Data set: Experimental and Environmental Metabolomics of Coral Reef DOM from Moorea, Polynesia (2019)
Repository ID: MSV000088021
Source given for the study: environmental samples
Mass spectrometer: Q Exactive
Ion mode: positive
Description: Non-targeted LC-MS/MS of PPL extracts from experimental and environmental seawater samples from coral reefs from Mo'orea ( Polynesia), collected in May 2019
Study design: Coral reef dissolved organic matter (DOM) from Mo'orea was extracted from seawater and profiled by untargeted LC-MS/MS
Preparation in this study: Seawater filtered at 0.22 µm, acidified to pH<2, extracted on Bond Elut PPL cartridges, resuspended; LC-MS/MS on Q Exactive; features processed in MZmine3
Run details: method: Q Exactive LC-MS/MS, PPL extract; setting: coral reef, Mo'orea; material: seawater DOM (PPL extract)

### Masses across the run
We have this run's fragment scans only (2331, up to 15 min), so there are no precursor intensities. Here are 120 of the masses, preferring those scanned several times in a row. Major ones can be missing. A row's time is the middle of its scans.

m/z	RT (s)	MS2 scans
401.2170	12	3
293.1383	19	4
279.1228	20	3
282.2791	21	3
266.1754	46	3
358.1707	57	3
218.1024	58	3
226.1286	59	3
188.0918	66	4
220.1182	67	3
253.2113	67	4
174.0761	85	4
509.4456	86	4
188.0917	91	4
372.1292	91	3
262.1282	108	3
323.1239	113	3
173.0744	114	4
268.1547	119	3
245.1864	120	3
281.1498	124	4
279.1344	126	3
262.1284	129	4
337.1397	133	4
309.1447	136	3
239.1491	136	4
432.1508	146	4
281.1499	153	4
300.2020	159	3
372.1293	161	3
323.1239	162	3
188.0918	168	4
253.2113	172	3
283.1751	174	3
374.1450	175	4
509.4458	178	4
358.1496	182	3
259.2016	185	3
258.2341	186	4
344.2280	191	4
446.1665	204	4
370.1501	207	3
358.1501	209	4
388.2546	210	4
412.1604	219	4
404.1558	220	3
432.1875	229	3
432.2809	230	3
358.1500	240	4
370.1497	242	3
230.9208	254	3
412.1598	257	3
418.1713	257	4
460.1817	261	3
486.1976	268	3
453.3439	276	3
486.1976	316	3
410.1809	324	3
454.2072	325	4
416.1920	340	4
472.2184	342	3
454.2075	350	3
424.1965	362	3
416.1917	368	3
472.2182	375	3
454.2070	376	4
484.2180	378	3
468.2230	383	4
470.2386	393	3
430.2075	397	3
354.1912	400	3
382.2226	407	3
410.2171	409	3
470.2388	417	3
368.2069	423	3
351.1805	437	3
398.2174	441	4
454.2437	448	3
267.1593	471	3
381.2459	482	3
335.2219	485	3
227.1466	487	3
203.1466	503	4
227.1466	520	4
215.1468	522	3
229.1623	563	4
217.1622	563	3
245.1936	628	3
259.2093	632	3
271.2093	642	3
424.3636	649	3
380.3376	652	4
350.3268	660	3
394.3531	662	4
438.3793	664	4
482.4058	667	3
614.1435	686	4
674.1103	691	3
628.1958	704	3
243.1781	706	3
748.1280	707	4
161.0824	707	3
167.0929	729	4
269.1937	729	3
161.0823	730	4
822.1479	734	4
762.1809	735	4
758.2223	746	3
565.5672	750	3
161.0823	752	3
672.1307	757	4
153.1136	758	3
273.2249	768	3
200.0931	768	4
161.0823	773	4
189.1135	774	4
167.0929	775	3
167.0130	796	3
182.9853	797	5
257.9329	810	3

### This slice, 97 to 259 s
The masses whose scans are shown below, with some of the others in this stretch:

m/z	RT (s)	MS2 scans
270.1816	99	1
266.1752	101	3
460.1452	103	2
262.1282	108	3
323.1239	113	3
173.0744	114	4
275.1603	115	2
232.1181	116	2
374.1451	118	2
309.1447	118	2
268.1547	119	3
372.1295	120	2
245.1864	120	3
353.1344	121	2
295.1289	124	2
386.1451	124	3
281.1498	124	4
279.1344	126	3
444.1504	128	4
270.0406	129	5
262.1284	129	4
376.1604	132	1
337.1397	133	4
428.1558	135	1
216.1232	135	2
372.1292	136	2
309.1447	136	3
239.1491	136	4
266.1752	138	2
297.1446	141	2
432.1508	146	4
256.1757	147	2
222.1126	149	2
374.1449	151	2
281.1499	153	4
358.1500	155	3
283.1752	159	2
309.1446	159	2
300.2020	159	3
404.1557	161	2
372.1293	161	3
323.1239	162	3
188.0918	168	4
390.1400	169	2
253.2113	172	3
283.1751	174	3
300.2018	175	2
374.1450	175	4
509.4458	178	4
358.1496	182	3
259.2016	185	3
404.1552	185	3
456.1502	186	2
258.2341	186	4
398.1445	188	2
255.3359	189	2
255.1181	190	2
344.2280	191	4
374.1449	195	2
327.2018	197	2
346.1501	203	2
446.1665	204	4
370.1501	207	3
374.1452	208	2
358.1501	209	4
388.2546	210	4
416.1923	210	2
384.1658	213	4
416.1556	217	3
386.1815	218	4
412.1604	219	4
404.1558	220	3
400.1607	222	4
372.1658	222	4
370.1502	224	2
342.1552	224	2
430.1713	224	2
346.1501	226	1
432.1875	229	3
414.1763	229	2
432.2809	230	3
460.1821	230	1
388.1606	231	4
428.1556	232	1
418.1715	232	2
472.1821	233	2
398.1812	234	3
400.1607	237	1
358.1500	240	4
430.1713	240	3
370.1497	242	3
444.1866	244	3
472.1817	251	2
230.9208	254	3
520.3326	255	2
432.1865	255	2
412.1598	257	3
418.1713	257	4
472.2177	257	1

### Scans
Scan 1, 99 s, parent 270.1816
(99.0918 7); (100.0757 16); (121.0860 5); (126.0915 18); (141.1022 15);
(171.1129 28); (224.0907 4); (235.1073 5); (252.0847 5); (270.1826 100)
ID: Ion formula probably C13H24N3O3+. Another ion of the same compound would help confirm this.
Peaks:
- m/z 99.0918 C5H11N2+
- m/z 100.0757 C5H10NO+
- m/z 121.0860 C5H13O3+
- m/z 126.0915 C7H12NO+
- m/z 141.1022 C7H13N2O+
- m/z 171.1129 C8H15N2O2+ loss of C5H9NO
- m/z 270.1826 precursor

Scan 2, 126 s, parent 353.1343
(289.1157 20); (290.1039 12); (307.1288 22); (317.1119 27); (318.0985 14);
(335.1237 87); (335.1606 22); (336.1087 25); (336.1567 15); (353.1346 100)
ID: Ion formula probably C16H21N2O7+.
Peaks:
- m/z 289.1157 C12H19NO7+•
- m/z 307.1288 C15H19N2O5+ loss of CH2O2
- m/z 318.0985 C16H16NO6+ loss of H2O + NH3
- m/z 335.1237 C16H19N2O6+ loss of H2O
- m/z 336.1087 C16H18NO7+ loss of NH3
- m/z 353.1346 precursor

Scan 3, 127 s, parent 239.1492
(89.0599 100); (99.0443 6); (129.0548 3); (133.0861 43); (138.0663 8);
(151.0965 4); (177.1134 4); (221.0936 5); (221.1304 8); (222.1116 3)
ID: Likely pentaethylene glycol, OCCOCCOCCOCCOCCO (C10H22O6, [M+H]+). Likely class: Organooxygen compounds.
Possible structures for C10H22O6 [M+H]+ (probability):
- 80% pentaethylene glycol, OCCOCCOCCOCCOCCO
- 20% something else
Peaks:
- m/z 89.0599 C4H9O2+ (*CCOCCO)
- m/z 99.0443 C5H7O2+
- m/z 133.0861 C6H13O3+ (*CCOCCOCCO)

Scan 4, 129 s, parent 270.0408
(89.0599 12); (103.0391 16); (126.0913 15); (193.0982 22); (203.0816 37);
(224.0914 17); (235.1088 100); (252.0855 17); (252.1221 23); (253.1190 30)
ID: Fragments with one fitting formula: 103.0391 C4H7O3+, 89.0599 C4H9O2+.

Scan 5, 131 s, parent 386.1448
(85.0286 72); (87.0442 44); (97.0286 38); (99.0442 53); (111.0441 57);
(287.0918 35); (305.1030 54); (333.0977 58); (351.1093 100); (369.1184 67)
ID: Composition C17H24NO9+; not identified further.
Peaks:
- m/z 85.0286 C4H5O2+
- m/z 87.0442 C4H7O2+
- m/z 97.0286 C5H5O2+
- m/z 99.0442 C5H7O2+
- m/z 111.0441 C6H7O2+
- m/z 287.0918 C16H15O5+
- m/z 305.1030 C16H17O6+
- m/z 333.0977 C17H17O7+ loss of 2 H2O + NH3
- m/z 369.1184 C17H21O9+ loss of NH3

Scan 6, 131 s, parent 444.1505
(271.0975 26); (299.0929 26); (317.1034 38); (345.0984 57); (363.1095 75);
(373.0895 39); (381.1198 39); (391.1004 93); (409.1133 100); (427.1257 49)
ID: Likely formula C19H22O11 ([M+NH4]+, ion C19H26NO11+).

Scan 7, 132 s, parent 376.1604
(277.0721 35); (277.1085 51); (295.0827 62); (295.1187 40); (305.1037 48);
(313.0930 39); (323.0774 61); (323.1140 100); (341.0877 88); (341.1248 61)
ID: Likely formula C16H22O9 ([M+NH4]+, ion C16H26NO9+).

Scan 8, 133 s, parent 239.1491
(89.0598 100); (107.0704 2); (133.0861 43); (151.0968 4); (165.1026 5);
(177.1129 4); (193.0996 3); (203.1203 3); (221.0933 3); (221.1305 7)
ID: Likely pentaethylene glycol, OCCOCCOCCOCCOCCO (C10H22O6, [M+H]+). Likely class: Organooxygen compounds.
Possible structures for C10H22O6 [M+H]+ (probability):
- 81% pentaethylene glycol, OCCOCCOCCOCCOCCO
- 19% something else
Peaks:
- m/z 89.0598 C4H9O2+ (*CCOCCO)
- m/z 133.0861 C6H13O3+ (*CCOCCOCCO)
- m/z 177.1129 C8H17O4+ (*CCOCCOCCOCCO)

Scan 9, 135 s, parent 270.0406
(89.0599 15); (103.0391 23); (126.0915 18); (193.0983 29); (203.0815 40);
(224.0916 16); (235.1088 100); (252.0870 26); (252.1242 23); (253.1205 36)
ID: Fragments with one fitting formula: 103.0391 C4H7O3+, 89.0599 C4H9O2+. Possible markers: 89.0599 (polyethylene glycol unit).

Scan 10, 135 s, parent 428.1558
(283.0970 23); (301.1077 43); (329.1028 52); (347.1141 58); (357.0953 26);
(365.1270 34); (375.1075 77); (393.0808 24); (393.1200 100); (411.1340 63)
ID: Likely formula C19H22O10 ([M+NH4]+, ion C19H26NO10+).
Peaks:
- m/z 283.0970 C17H15O4+
- m/z 301.1077 C17H17O5+
- m/z 329.1028 C18H17O6+
- m/z 347.1141 C18H19O7+
- m/z 375.1075 C19H19O8+ loss of 2 H2O + NH3

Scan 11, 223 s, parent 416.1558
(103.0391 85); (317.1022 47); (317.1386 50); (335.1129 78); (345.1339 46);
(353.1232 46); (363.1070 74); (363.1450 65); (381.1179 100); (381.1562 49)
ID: Likely formula C18H22O10 ([M+NH4]+, ion C18H26NO10+).
Peaks:
- m/z 103.0391 C4H7O3+
- m/z 317.1022 C17H17O6+
- m/z 335.1129 C17H19O7+
- m/z 353.1232 C17H21O8+ loss of CH5NO2
- m/z 363.1070 C18H19O8+ loss of 2 H2O + NH3
- m/z 381.1179 C18H21O9+ loss of H2O + NH3

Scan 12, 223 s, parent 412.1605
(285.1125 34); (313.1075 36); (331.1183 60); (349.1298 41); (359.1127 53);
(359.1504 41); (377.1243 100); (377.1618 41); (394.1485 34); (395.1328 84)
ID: Composition C19H26NO9+; not identified further.
Peaks:
- m/z 285.1125 C17H17O4+
- m/z 313.1075 C18H17O5+
- m/z 331.1183 C18H19O6+
- m/z 349.1298 C18H21O7+ loss of CH5NO2
- m/z 359.1127 C19H19O7+ loss of 2 H2O + NH3
- m/z 377.1243 C19H21O8+ loss of H2O + NH3
- m/z 395.1328 C19H23O9+ loss of NH3

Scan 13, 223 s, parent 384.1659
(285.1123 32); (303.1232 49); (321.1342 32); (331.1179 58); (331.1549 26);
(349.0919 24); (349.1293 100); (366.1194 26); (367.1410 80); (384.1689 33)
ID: Likely formula C18H22O8 ([M+NH4]+, ion C18H26NO8+).
Peaks:
- m/z 285.1123 C17H17O4+
- m/z 303.1232 C17H19O5+
- m/z 321.1342 C17H21O6+ loss of CH5NO2
- m/z 331.1179 C18H19O6+ loss of 2 H2O + NH3
- m/z 349.1293 C18H21O7+ loss of H2O + NH3
- m/z 384.1689 precursor

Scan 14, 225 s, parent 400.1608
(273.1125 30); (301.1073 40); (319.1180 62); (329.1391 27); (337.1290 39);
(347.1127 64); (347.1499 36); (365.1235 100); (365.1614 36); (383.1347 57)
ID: Composition C18H26NO9+; not identified further.
Peaks:
- m/z 273.1125 C16H17O4+
- m/z 301.1073 C17H17O5+
- m/z 319.1180 C17H19O6+
- m/z 337.1290 C17H21O7+ loss of CH5NO2
- m/z 347.1127 C18H19O7+ loss of 2 H2O + NH3
- m/z 365.1235 C18H21O8+ loss of H2O + NH3
- m/z 383.1347 C18H23O9+ loss of NH3

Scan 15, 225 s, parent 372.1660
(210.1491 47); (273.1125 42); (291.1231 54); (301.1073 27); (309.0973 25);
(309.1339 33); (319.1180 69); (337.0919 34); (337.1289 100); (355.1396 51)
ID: Composition C17H26NO8+; not identified further.
Peaks:
- m/z 210.1491 C12H20NO2+
- m/z 273.1125 C16H17O4+
- m/z 291.1231 C16H19O5+
- m/z 301.1073 C17H17O5+
- m/z 309.0973 C15H17O7+
- m/z 309.1339 C16H21O6+ loss of CH5NO2
- m/z 319.1180 C17H19O6+ loss of 2 H2O + NH3
- m/z 337.1289 C17H21O7+ loss of H2O + NH3
- m/z 355.1396 C17H23O8+ loss of NH3

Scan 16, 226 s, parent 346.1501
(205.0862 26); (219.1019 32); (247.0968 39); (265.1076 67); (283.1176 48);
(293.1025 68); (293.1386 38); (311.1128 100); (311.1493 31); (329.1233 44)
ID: Likely formula C15H20O8 ([M+NH4]+, ion C15H24NO8+).
Peaks:
- m/z 205.0862 C12H13O3+
- m/z 219.1019 C13H15O3+
- m/z 247.0968 C14H15O4+
- m/z 265.1076 C14H17O5+
- m/z 283.1176 C14H19O6+ loss of CH5NO2
- m/z 293.1025 C15H17O6+ loss of 2 H2O + NH3
- m/z 311.1128 C15H19O7+ loss of H2O + NH3
- m/z 329.1233 C15H21O8+ loss of NH3

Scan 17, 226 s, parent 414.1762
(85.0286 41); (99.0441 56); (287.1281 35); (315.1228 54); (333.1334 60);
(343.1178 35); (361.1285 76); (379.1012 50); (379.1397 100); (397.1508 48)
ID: Likely formula C19H24O9 ([M+NH4]+, ion C19H28NO9+).
Peaks:
- m/z 85.0286 C4H5O2+
- m/z 99.0441 C5H7O2+
- m/z 287.1281 C17H19O4+
- m/z 315.1228 C18H19O5+
- m/z 333.1334 C18H21O6+
- m/z 343.1178 C19H19O6+
- m/z 361.1285 C19H21O7+ loss of 2 H2O + NH3
- m/z 379.1397 C19H23O8+ loss of H2O + NH3
- m/z 397.1508 C19H25O9+ loss of NH3

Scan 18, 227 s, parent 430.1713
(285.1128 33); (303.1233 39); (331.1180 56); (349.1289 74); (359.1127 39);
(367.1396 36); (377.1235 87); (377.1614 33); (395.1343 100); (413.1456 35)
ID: Likely formula C19H24O10 ([M+NH4]+, ion C19H28NO10+).
Peaks:
- m/z 285.1128 C17H17O4+
- m/z 303.1233 C17H19O5+
- m/z 331.1180 C18H19O6+
- m/z 349.1289 C18H21O7+
- m/z 359.1127 C19H19O7+
- m/z 367.1396 C18H23O8+ loss of CH5NO2
- m/z 377.1235 C19H21O8+ loss of 2 H2O + NH3
- m/z 395.1343 C19H23O9+ loss of H2O + NH3
- m/z 413.1456 C19H25O10+ loss of NH3

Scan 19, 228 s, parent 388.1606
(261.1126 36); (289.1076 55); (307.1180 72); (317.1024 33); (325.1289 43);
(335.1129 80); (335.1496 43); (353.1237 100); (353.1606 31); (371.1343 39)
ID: Likely formula C17H22O9 ([M+NH4]+, ion C17H26NO9+). Likely class: Prenol lipids.
Peaks:
- m/z 261.1126 C15H17O4+
- m/z 289.1076 C16H17O5+
- m/z 307.1180 C16H19O6+
- m/z 317.1024 C17H17O6+
- m/z 325.1289 C16H21O7+ loss of CH5NO2
- m/z 335.1129 C17H19O7+ loss of 2 H2O + NH3
- m/z 353.1237 C17H21O8+ loss of H2O + NH3
- m/z 371.1343 C17H23O9+ loss of NH3

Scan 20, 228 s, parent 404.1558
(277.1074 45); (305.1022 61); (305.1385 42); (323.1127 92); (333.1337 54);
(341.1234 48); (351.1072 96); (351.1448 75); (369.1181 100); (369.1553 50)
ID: Likely formula C17H22O10 ([M+NH4]+, ion C17H26NO10+).
Peaks:
- m/z 277.1074 C15H17O5+
- m/z 305.1022 C16H17O6+
- m/z 323.1127 C16H19O7+
- m/z 341.1234 C16H21O8+ loss of CH5NO2
- m/z 351.1072 C17H19O8+ loss of 2 H2O + NH3
- m/z 369.1181 C17H21O9+ loss of H2O + NH3

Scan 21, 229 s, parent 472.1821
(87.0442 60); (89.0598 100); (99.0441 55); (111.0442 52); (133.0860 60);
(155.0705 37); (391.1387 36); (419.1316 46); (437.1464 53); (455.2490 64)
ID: Likely formula C21H26O11 ([M+NH4]+, ion C21H30NO11+).
Peaks:
- m/z 87.0442 C4H7O2+
- m/z 89.0598 C4H9O2+
- m/z 99.0441 C5H7O2+
- m/z 111.0442 C6H7O2+
- m/z 133.0860 C6H13O3+
- m/z 155.0705 C8H11O3+
- m/z 391.1387 C20H23O8+

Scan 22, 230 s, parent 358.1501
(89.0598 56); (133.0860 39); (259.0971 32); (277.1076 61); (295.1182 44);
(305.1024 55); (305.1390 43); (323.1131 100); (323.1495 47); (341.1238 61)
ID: Composition C16H24NO8+; not identified further.
Peaks:
- m/z 89.0598 C4H9O2+
- m/z 133.0860 C6H13O3+
- m/z 259.0971 C15H15O4+
- m/z 277.1076 C15H17O5+
- m/z 295.1182 C15H19O6+ loss of CH5NO2
- m/z 305.1024 C16H17O6+ loss of 2 H2O + NH3
- m/z 323.1131 C16H19O7+ loss of H2O + NH3
- m/z 341.1238 C16H21O8+ loss of NH3

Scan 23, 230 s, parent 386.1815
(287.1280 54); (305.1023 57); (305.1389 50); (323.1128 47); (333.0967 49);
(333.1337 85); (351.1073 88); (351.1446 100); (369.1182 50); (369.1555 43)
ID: Likely formula C18H24O8 ([M+NH4]+, ion C18H28NO8+).
Peaks:
- m/z 287.1280 C17H19O4+
- m/z 305.1023 C16H17O6+
- m/z 305.1389 C17H21O5+
- m/z 323.1128 C16H19O7+
- m/z 333.1337 C18H21O6+ loss of 2 H2O + NH3
- m/z 351.1446 C18H23O7+ loss of H2O + NH3
- m/z 369.1555 C18H25O8+ loss of NH3

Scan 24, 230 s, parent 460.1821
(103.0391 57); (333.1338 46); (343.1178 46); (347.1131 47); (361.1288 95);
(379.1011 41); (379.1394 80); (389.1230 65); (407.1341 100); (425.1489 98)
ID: Composition C20H30NO11+; not identified further.
Peaks:
- m/z 103.0391 C4H7O3+
- m/z 333.1338 C18H21O6+
- m/z 343.1178 C19H19O6+
- m/z 347.1131 C18H19O7+
- m/z 361.1288 C19H21O7+
- m/z 379.1394 C19H23O8+
- m/z 389.1230 C20H21O8+
- m/z 407.1341 C20H23O9+ loss of 2 H2O + NH3

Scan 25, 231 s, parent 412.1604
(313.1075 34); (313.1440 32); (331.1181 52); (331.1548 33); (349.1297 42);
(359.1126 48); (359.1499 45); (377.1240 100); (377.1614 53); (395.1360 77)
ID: Likely formula C19H22O9 ([M+NH4]+, ion C19H26NO9+).
Peaks:
- m/z 313.1075 C18H17O5+
- m/z 331.1181 C18H19O6+
- m/z 349.1297 C18H21O7+ loss of CH5NO2
- m/z 359.1126 C19H19O7+ loss of 2 H2O + NH3
- m/z 377.1240 C19H21O8+ loss of H2O + NH3

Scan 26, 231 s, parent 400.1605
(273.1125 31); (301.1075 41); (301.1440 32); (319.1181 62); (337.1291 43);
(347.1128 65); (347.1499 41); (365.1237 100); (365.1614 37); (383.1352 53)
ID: Composition C18H26NO9+; not identified further.
Peaks:
- m/z 273.1125 C16H17O4+
- m/z 301.1075 C17H17O5+
- m/z 319.1181 C17H19O6+
- m/z 337.1291 C17H21O7+ loss of CH5NO2
- m/z 347.1128 C18H19O7+ loss of 2 H2O + NH3
- m/z 365.1237 C18H21O8+ loss of H2O + NH3
- m/z 383.1352 C18H23O9+ loss of NH3

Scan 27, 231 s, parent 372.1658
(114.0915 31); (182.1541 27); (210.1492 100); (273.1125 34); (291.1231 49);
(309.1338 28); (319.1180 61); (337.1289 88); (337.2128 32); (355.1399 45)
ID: Composition C17H26NO8+; not identified further.
Peaks:
- m/z 182.1541 C11H20NO+
- m/z 210.1492 C12H20NO2+
- m/z 273.1125 C16H17O4+
- m/z 291.1231 C16H19O5+
- m/z 309.1338 C16H21O6+ loss of CH5NO2
- m/z 319.1180 C17H19O6+ loss of 2 H2O + NH3
- m/z 337.1289 C17H21O7+ loss of H2O + NH3
- m/z 355.1399 C17H23O8+ loss of NH3

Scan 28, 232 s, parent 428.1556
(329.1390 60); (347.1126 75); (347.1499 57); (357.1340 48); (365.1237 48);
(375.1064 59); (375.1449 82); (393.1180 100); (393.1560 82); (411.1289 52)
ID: Likely formula C19H22O10 ([M+NH4]+, ion C19H26NO10+).
Peaks:
- m/z 347.1126 C18H19O7+
- m/z 365.1237 C18H21O8+ loss of CH5NO2
- m/z 393.1180 C19H21O9+ loss of H2O + NH3
- m/z 411.1289 C19H23O10+ loss of NH3

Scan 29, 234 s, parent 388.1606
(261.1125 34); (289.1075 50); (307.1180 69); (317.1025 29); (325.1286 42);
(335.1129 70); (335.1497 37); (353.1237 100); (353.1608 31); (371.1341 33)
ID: Likely formula C17H22O9 ([M+NH4]+, ion C17H26NO9+). Likely class: Prenol lipids.
Peaks:
- m/z 261.1125 C15H17O4+
- m/z 289.1075 C16H17O5+
- m/z 307.1180 C16H19O6+
- m/z 317.1025 C17H17O6+
- m/z 325.1286 C16H21O7+ loss of CH5NO2
- m/z 335.1129 C17H19O7+ loss of 2 H2O + NH3
- m/z 353.1237 C17H21O8+ loss of H2O + NH3
- m/z 371.1341 C17H23O9+ loss of NH3

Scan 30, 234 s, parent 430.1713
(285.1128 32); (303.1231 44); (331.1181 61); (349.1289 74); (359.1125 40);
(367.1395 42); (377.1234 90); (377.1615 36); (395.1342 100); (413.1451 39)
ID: Likely formula C19H24O10 ([M+NH4]+, ion C19H28NO10+).
Peaks:
- m/z 285.1128 C17H17O4+
- m/z 303.1231 C17H19O5+
- m/z 331.1181 C18H19O6+
- m/z 349.1289 C18H21O7+
- m/z 359.1125 C19H19O7+
- m/z 367.1395 C18H23O8+ loss of CH5NO2
- m/z 377.1234 C19H21O8+ loss of 2 H2O + NH3
- m/z 395.1342 C19H23O9+ loss of H2O + NH3
- m/z 413.1451 C19H25O10+ loss of NH3

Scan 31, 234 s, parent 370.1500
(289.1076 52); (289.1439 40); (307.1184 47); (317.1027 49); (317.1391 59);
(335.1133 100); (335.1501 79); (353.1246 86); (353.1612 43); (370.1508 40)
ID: Composition C17H24NO8+; not identified further.
Peaks:
- m/z 289.1076 C16H17O5+
- m/z 307.1184 C16H19O6+ loss of CH5NO2
- m/z 317.1027 C17H17O6+ loss of 2 H2O + NH3
- m/z 335.1133 C17H19O7+ loss of H2O + NH3
- m/z 353.1246 C17H21O8+ loss of NH3
- m/z 370.1508 precursor

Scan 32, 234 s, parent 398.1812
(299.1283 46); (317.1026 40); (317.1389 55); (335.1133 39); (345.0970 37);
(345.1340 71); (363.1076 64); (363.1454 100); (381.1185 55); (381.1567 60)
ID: Likely formula C19H24O8 ([M+NH4]+, ion C19H28NO8+).
Peaks:
- m/z 299.1283 C18H19O4+
- m/z 317.1026 C17H17O6+
- m/z 317.1389 C18H21O5+
- m/z 335.1133 C17H19O7+
- m/z 345.1340 C19H21O6+ loss of 2 H2O + NH3
- m/z 363.1454 C19H23O7+ loss of H2O + NH3

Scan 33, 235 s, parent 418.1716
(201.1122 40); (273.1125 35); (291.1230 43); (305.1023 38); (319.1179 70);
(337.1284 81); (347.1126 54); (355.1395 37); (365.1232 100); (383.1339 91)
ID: Likely formula C18H24O10 ([M+NH4]+, ion C18H28NO10+).
Peaks:
- m/z 201.1122 C10H17O4+
- m/z 273.1125 C16H17O4+
- m/z 291.1230 C16H19O5+
- m/z 305.1023 C16H17O6+
- m/z 319.1179 C17H19O6+
- m/z 337.1284 C17H21O7+
- m/z 347.1126 C18H19O7+
- m/z 355.1395 C17H23O8+ loss of CH5NO2
- m/z 365.1232 C18H21O8+ loss of 2 H2O + NH3
- m/z 383.1339 C18H23O9+ loss of H2O + NH3

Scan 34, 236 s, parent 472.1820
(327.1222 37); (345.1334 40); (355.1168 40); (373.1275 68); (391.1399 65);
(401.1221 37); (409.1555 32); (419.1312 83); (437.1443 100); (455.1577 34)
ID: Likely formula C21H26O11 ([M+NH4]+, ion C21H30NO11+).
Peaks:
- m/z 327.1222 C19H19O5+
- m/z 345.1334 C19H21O6+
- m/z 355.1168 C20H19O6+
- m/z 373.1275 C20H21O7+
- m/z 391.1399 C20H23O8+
- m/z 401.1221 C21H21O8+
- m/z 437.1443 C21H25O10+ loss of H2O + NH3

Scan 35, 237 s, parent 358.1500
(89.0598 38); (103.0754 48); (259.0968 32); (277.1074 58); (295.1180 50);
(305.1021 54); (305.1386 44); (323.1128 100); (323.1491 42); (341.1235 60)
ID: Composition C16H24NO8+; not identified further.
Peaks:
- m/z 89.0598 C4H9O2+
- m/z 103.0754 C5H11O2+
- m/z 259.0968 C15H15O4+
- m/z 277.1074 C15H17O5+
- m/z 295.1180 C15H19O6+ loss of CH5NO2
- m/z 305.1021 C16H17O6+ loss of 2 H2O + NH3
- m/z 323.1128 C16H19O7+ loss of H2O + NH3
- m/z 341.1235 C16H21O8+ loss of NH3

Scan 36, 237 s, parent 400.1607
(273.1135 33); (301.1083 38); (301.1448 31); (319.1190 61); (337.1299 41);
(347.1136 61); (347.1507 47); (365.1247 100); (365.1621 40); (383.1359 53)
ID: Likely formula C18H22O9 ([M+NH4]+, ion C18H26NO9+).
Peaks:
- m/z 301.1083 C17H17O5+
- m/z 319.1190 C17H19O6+
- m/z 347.1136 C18H19O7+ loss of 2 H2O + NH3
- m/z 365.1247 C18H21O8+ loss of H2O + NH3

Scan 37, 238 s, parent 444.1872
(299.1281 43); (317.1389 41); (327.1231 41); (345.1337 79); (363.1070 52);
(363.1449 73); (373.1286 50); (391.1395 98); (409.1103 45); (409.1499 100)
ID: Likely formula C20H26O10 ([M+NH4]+, ion C20H30NO10+).
Peaks:
- m/z 299.1281 C18H19O4+
- m/z 317.1389 C18H21O5+
- m/z 327.1231 C19H19O5+
- m/z 345.1337 C19H21O6+
- m/z 363.1070 C18H19O8+
- m/z 363.1449 C19H23O7+
- m/z 373.1286 C20H21O7+
- m/z 391.1395 C20H23O8+ loss of 2 H2O + NH3
- m/z 409.1499 C20H25O9+ loss of H2O + NH3

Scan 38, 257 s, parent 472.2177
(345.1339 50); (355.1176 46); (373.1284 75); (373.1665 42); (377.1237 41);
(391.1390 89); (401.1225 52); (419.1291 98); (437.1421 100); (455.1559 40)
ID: Unassigned.

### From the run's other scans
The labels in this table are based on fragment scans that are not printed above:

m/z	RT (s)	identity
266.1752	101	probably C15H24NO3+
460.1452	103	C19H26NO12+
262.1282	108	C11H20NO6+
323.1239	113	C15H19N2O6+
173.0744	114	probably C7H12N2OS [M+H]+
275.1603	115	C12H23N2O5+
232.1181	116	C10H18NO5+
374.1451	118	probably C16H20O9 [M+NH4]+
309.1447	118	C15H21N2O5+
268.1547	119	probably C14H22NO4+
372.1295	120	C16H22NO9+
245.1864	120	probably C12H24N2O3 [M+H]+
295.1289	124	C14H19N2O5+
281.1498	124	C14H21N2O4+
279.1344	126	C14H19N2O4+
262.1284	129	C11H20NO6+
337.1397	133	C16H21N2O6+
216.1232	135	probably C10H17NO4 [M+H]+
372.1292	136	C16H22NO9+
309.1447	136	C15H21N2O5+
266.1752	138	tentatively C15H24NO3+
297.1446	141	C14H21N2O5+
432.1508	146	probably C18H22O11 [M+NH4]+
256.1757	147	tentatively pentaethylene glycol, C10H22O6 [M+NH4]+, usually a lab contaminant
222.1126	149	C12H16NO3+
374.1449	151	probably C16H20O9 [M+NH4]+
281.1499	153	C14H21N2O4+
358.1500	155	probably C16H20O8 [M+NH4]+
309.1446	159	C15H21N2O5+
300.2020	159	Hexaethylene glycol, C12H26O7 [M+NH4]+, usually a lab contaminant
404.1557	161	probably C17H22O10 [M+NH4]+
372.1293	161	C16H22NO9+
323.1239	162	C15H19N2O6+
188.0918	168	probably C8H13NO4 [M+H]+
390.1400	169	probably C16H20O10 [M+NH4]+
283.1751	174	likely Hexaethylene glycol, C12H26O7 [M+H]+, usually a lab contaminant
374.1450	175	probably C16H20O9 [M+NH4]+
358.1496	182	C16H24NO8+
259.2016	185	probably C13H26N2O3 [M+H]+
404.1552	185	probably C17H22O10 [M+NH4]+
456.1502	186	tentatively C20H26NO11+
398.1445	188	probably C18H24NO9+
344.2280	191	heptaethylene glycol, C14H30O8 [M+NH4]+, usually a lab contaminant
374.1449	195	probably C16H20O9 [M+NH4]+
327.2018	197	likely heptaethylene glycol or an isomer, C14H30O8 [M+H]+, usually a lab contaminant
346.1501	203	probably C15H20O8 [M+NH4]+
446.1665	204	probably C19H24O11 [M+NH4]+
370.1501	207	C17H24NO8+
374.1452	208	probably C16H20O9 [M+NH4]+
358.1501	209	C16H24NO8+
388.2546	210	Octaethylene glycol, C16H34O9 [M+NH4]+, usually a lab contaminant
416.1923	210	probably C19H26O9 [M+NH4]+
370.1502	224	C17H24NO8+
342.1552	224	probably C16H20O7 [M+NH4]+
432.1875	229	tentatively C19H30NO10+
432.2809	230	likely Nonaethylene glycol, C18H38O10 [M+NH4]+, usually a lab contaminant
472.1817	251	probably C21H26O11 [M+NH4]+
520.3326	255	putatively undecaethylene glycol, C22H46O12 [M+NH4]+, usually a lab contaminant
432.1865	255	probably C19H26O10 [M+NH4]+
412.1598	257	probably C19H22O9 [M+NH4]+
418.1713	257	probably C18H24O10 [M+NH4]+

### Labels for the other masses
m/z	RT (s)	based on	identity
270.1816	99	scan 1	tentatively C13H24N3O3+
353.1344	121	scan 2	tentatively C16H21N2O7+
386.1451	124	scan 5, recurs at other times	C17H24NO9+ (perhaps background, or a peak's tail)
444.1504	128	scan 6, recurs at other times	probably C19H22O11 [M+NH4]+ (perhaps background, or a peak's tail)
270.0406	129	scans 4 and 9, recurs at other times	unknown (perhaps background, or a peak's tail)
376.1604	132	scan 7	probably C16H22O9 [M+NH4]+
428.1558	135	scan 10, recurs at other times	probably C19H22O10 [M+NH4]+ (perhaps background, or a peak's tail)
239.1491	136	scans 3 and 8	likely pentaethylene glycol, C10H22O6 [M+H]+, usually a lab contaminant
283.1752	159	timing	probably [M+H]+ of the molecule that gives 300.2020 (Hexaethylene glycol), usually a lab contaminant
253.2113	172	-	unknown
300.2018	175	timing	probably [M+NH4]+ of the molecule that gives 283.1751 (likely Hexaethylene glycol), usually a lab contaminant
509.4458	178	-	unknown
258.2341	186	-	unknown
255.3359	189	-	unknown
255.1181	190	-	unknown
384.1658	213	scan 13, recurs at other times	probably C18H22O8 [M+NH4]+ (perhaps background, or a peak's tail)
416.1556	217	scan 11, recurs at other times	probably C18H22O10 [M+NH4]+ (perhaps background, or a peak's tail)
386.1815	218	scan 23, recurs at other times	probably C18H24O8 [M+NH4]+ (perhaps background, or a peak's tail)
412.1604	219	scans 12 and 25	probably C19H22O9 [M+NH4]+
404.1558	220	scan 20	probably C17H22O10 [M+NH4]+
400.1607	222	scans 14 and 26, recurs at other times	C18H26NO9+ (perhaps background, or a peak's tail)
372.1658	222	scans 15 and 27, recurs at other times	C17H26NO8+ (perhaps background, or a peak's tail)
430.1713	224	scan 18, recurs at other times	probably C19H24O10 [M+NH4]+ (perhaps background, or a peak's tail)
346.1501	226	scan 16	probably C15H20O8 [M+NH4]+
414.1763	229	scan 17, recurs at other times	probably C19H24O9 [M+NH4]+ (perhaps background, or a peak's tail)
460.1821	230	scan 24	C20H30NO11+
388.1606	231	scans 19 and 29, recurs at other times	probably C17H22O9 [M+NH4]+ (perhaps background, or a peak's tail)
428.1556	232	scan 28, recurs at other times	probably C19H22O10 [M+NH4]+ (perhaps background, or a peak's tail)
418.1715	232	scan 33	probably C18H24O10 [M+NH4]+
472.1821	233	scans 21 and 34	probably C21H26O11 [M+NH4]+
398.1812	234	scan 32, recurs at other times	probably C19H24O8 [M+NH4]+ (perhaps background, or a peak's tail)
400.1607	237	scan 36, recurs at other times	probably C18H22O9 [M+NH4]+ (perhaps background, or a peak's tail)
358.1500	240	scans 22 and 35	C16H24NO8+
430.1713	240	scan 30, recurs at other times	probably C19H24O10 [M+NH4]+ (perhaps background, or a peak's tail)
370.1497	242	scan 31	C17H24NO8+
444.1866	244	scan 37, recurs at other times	probably C20H26O10 [M+NH4]+ (perhaps background, or a peak's tail)
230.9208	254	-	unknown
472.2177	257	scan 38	unknown

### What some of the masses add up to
- At 159 s, 2 masses probably come from one molecule, Hexaethylene glycol (C12H26O7), usually a lab contaminant: 300.2020 [M+NH4]+ and 283.1752 [M+H]+.
- At 174 s, 2 masses probably come from one molecule, likely Hexaethylene glycol (C12H26O7), usually a lab contaminant: 283.1751 [M+H]+ and 300.2018 [M+NH4]+.